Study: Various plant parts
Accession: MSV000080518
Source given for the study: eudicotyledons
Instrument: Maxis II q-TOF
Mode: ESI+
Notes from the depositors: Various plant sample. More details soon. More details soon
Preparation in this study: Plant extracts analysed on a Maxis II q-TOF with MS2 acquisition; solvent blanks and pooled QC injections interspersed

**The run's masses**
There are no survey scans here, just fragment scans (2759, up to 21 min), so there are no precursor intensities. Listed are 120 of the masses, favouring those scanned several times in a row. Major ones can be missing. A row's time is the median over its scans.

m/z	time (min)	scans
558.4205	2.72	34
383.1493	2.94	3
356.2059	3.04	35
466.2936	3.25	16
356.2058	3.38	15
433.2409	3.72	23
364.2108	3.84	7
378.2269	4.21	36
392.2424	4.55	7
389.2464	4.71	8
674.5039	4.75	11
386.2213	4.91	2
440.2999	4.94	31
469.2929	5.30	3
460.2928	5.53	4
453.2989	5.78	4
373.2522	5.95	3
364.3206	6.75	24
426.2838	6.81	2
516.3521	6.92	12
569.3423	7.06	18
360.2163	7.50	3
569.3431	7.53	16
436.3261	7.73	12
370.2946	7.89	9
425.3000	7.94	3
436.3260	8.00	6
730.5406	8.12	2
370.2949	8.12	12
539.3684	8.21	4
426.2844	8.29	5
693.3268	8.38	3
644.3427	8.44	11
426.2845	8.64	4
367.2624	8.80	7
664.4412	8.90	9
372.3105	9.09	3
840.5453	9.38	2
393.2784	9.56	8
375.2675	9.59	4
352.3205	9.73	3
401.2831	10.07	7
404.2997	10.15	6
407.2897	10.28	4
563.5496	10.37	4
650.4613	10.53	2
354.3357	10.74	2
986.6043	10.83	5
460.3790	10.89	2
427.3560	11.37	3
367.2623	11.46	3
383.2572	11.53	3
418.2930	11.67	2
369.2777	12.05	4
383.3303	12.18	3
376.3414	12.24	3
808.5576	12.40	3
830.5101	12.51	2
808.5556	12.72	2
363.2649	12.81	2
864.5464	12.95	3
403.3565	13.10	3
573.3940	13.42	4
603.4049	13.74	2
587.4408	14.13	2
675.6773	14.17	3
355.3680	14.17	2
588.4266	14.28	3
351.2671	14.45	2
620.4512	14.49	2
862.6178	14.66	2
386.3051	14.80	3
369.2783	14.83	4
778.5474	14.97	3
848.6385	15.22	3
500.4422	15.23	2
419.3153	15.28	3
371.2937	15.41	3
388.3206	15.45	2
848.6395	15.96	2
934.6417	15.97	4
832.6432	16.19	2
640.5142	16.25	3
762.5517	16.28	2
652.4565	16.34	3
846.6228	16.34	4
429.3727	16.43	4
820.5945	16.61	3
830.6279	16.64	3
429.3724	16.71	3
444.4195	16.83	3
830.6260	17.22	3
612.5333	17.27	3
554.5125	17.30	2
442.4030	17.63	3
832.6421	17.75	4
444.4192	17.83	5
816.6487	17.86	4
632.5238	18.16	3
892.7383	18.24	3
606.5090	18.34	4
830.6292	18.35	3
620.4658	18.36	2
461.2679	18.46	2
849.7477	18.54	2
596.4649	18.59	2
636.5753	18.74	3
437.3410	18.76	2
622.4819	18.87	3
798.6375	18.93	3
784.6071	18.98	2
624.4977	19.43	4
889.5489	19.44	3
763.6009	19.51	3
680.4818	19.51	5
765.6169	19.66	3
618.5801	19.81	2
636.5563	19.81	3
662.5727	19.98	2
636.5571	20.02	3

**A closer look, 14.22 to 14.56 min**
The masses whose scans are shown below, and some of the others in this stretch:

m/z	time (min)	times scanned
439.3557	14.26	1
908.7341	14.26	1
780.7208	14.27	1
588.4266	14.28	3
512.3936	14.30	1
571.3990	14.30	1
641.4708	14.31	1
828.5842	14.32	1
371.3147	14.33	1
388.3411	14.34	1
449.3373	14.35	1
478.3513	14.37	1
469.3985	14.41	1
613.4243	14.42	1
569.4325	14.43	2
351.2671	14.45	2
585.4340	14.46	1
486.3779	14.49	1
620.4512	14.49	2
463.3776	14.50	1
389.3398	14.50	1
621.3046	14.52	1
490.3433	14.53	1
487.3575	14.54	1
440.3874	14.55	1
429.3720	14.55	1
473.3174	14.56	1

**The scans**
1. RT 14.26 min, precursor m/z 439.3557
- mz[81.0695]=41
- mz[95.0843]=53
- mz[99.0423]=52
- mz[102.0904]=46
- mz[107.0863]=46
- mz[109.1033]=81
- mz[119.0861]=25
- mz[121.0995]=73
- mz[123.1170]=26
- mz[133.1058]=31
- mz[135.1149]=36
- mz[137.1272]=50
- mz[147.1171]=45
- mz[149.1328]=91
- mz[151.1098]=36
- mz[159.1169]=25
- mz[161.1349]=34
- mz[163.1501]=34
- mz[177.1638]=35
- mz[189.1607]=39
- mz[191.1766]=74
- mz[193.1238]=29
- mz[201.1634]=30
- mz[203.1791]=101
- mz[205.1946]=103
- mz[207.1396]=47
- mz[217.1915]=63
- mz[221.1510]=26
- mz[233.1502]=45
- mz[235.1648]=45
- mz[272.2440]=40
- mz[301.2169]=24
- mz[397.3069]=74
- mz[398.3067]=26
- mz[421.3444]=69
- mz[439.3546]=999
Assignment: Composition C30H47O2+; not identified further.

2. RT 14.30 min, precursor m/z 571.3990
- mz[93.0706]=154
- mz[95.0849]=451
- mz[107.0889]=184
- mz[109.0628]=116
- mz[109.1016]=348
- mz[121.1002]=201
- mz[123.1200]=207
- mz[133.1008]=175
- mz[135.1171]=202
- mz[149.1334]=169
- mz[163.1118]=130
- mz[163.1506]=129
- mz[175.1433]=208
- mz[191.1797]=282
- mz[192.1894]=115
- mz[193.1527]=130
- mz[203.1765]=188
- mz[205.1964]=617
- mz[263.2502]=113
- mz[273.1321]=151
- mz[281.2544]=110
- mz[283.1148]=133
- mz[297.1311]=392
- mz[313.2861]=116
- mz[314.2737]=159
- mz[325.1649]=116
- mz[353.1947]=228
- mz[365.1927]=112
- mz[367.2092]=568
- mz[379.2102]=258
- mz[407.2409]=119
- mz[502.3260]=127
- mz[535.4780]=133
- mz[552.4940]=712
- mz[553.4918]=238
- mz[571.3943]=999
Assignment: Tentative composition C35H55O6+.

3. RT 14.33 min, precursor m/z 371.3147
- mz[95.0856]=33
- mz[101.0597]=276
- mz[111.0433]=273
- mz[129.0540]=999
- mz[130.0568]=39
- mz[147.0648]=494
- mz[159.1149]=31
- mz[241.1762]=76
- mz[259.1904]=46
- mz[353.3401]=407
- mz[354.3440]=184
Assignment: Likely formula C22H42O4 ([M+H]+, ion C22H43O4+). Class: Fatty Acyls.

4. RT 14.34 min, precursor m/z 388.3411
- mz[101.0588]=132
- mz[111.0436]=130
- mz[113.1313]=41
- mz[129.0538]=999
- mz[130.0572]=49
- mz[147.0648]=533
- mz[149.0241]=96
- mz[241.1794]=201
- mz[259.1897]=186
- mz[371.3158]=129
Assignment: Appears at about the same time as scan 3, and together they fit one molecule, C22H42O4, as [M+H]+ there and [M+NH4]+ here. That would make the ion C22H46NO4+.

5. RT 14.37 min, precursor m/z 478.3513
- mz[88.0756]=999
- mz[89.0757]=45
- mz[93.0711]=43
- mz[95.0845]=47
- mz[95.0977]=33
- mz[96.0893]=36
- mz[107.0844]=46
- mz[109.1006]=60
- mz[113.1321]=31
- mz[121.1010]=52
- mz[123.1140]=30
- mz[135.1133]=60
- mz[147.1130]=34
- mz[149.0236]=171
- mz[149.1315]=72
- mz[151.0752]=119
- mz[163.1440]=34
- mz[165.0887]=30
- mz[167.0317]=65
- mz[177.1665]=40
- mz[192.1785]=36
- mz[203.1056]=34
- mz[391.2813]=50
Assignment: Composition C28H48NO5+; not identified further.

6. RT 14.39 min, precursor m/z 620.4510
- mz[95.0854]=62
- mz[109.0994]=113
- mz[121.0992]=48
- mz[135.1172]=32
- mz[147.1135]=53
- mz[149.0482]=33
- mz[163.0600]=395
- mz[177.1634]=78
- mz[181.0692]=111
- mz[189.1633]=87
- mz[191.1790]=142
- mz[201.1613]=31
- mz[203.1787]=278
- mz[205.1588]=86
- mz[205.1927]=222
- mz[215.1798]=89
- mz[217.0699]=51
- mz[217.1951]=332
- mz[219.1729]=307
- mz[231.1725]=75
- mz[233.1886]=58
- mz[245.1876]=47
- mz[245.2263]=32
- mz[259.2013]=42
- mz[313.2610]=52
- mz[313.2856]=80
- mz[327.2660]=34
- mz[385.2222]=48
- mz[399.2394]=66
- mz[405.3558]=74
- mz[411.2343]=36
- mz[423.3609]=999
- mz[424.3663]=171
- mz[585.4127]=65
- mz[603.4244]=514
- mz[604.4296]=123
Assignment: Composition C36H62NO7+; not identified further.

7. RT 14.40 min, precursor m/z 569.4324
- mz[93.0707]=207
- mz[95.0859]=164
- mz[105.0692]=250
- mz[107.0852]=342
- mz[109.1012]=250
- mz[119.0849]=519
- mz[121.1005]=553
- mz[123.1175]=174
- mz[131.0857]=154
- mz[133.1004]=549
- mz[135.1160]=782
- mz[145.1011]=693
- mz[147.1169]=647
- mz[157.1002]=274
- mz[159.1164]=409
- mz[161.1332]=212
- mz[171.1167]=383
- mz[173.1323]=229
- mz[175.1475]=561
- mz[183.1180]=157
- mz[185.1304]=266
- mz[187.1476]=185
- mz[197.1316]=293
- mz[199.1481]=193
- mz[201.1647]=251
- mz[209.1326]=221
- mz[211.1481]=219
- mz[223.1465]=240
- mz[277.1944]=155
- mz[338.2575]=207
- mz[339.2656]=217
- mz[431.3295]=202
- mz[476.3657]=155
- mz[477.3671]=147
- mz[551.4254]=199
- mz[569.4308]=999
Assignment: [M+H]+ of C40H56O2. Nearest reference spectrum Zeaxanthin, CC(C=CC=C(C)C=CC1=C(C)CC(O)CC1(C)C)=CC=CC=C(C)C=CC=C(C)C=CC1=C(C)CC(O)CC1(C)C; the fit is partial, so an isomer is as likely. Alternative with the same formula: Lutein (CC(C=CC=C(C)C=CC1=C(C)CC(O)CC1(C)C)=CC=CC=C(C)C=CC=C(C)C=CC1C(C)=CC(O)CC1(C)C). Belongs to Lipids and lipid-like molecules / Prenol lipids.

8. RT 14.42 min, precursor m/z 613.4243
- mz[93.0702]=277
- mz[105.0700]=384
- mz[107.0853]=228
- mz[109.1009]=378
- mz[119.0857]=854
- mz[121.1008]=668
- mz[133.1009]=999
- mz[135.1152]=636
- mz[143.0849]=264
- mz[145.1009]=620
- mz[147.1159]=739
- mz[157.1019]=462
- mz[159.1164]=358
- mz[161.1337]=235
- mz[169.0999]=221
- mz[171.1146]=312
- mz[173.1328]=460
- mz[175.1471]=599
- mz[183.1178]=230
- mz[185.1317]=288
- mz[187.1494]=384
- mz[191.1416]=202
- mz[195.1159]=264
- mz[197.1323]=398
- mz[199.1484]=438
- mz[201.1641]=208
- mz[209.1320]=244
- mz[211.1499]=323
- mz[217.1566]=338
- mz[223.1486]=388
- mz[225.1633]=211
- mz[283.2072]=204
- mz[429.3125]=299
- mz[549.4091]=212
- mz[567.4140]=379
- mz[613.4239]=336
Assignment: Tentative composition C41H57O4+.

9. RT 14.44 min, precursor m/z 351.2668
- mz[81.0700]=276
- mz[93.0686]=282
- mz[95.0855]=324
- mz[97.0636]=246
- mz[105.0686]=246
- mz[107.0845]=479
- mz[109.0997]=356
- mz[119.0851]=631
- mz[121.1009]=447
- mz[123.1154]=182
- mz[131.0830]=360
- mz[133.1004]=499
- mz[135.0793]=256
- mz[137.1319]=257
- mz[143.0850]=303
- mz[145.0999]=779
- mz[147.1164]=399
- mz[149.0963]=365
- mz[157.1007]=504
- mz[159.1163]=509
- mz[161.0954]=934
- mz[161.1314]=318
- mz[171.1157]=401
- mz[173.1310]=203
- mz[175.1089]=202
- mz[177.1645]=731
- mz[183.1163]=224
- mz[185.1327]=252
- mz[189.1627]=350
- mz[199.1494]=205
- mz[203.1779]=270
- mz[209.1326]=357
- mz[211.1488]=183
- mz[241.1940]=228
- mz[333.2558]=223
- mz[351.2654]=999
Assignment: Composition C25H35O+; not identified further. Class: Prenol lipids.

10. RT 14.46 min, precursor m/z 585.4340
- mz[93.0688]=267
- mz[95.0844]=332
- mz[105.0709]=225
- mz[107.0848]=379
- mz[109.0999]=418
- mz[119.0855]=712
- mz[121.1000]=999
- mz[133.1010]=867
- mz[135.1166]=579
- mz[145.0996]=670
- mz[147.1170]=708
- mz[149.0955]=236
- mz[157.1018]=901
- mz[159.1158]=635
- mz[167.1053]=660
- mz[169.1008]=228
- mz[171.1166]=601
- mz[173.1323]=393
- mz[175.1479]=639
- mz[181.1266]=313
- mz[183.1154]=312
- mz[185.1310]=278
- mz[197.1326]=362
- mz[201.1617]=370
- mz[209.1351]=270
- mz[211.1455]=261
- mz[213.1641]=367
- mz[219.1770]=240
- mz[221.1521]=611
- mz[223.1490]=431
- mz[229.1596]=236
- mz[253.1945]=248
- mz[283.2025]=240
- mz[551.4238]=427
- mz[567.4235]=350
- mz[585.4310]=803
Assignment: Tentative composition C33H61O8+.

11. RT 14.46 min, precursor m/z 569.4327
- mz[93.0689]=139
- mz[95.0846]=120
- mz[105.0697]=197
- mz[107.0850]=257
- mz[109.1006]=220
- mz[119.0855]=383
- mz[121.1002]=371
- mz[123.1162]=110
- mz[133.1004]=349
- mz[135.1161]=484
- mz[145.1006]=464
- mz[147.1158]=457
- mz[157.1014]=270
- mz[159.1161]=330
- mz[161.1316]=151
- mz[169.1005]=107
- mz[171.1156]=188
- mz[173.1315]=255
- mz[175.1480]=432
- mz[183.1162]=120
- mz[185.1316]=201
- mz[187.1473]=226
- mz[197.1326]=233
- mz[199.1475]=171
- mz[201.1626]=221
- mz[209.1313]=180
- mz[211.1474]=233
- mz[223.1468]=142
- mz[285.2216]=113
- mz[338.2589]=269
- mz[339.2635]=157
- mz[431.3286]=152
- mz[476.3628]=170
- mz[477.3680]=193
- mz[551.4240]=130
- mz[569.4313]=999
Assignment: Tentatively Zeaxanthin, CC(C=CC=C(C)C=CC1=C(C)CC(O)CC1(C)C)=CC=CC=C(C)C=CC=C(C)C=CC1=C(C)CC(O)CC1(C)C or a related isomer (C40H56O2, [M+H]+). Class: Prenol lipids.
Structure candidates for C40H56O2 [M+H]+, most likely first: 0.49 Zeaxanthin, CC(C=CC=C(C)C=CC1=C(C)CC(O)CC1(C)C)=CC=CC=C(C)C=CC=C(C)C=CC1=C(C)CC(O)CC1(C)C; 0.51 something else

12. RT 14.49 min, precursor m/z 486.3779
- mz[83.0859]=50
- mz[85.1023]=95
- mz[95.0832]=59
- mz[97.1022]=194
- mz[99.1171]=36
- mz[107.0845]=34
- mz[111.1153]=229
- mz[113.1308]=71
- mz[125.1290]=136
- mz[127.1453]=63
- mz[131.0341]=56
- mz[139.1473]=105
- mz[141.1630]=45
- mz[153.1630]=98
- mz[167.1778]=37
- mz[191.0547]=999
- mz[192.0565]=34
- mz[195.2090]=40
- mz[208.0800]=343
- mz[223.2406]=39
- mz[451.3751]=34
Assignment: Tentative composition C27H52NO6+.

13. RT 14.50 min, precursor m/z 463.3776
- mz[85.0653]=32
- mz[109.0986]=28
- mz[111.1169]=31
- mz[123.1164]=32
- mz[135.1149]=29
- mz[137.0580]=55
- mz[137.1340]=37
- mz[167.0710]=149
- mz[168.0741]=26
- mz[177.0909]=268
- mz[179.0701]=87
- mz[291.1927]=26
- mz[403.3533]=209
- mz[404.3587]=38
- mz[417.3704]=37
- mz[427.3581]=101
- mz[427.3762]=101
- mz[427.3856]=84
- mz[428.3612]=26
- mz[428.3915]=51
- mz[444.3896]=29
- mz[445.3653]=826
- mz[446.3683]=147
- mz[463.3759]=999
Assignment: Likely formula C29H50O4 ([M+H]+, ion C29H51O4+).
Structure candidates for C29H50O4 [M+H]+, most likely first: 0.20 Alpha-Tocospiro A, CC(=O)C1(O)C(C)=C(C)C(=O)C12CCC(C)(CCCC(C)CCCC(C)CCCC(C)C)O2; 0.06 CC(=O)C12OC(C)(CCCC(C)CCCC(C)CCCC(C)C)CCC1(O)C(=O)C(C)=C2C; 0.04 CC1=C2CCC(C)(CCCC(C)CCCC(C)CCCC(C)C)OC23OC3(C)C(C)(O)C1=O; 0.70 something else

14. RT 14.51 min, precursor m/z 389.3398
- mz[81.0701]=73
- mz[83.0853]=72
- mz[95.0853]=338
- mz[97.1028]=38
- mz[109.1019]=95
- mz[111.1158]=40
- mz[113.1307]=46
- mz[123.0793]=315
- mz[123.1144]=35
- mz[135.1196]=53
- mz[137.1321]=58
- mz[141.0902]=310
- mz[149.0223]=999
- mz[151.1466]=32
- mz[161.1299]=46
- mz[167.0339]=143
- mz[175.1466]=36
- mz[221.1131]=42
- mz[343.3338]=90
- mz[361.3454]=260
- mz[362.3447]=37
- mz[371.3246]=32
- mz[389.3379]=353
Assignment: Neutral losses: CO to 361.3454. Low-mass fragments fit 137.1321 C10H17+, 95.0853 C7H11+, 83.0853 C6H11+, 81.0701 C6H9+.

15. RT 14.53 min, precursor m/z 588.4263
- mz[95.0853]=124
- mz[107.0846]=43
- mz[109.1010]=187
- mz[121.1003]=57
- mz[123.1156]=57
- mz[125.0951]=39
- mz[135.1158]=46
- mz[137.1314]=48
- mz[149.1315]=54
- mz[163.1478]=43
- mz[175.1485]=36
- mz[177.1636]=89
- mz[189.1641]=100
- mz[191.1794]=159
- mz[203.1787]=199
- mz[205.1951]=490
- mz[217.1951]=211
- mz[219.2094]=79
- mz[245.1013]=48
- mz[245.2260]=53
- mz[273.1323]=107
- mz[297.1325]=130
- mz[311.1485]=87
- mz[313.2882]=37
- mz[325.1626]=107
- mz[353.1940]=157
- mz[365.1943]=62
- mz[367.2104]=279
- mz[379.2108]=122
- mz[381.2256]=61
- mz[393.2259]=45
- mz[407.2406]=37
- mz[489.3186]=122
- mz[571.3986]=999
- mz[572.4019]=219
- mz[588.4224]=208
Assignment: Formula candidates: C35H58NO6+, score 0.54. The first would be C35H54O6 as [M+NH4]+. Neutral losses: NH3 to 571.3986. Low-mass fragments fit 109.1010 C8H13+, 95.0853 C7H11+.

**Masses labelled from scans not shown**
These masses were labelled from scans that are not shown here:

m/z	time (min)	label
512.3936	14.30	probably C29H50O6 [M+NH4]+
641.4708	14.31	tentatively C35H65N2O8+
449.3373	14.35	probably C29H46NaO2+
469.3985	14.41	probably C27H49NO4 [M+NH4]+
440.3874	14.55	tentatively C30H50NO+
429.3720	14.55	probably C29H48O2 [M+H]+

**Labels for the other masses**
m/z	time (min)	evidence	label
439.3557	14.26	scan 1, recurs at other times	probably C30H47O2+ (perhaps background, or a peak's tail)
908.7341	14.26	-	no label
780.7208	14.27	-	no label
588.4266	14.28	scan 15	no label
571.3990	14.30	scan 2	tentatively C35H55O6+
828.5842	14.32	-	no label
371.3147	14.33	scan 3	probably C22H42O4 [M+H]+
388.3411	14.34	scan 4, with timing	probably [M+NH4]+ of the molecule that gives 371.3147 (C22H42O4)
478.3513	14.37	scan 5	C28H48NO5+
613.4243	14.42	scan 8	tentatively C41H57O4+
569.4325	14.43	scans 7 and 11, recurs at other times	tentatively Zeaxanthin or an isomer, C40H56O2 [M+H]+ (perhaps background, or a peak's tail)
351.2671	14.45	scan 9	C25H35O+
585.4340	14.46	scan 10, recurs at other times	tentatively C33H61O8+ (perhaps background, or a peak's tail)
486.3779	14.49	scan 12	tentatively C27H52NO6+
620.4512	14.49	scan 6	C36H62NO7+
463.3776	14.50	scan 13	probably C29H50O4 [M+H]+
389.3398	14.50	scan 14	no label
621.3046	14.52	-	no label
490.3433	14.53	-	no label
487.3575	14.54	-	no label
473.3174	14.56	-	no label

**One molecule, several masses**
- At 14.33 min, 2 masses probably come from one molecule, C22H42O4: 371.3147 [M+H]+ and 388.3411 [M+NH4]+.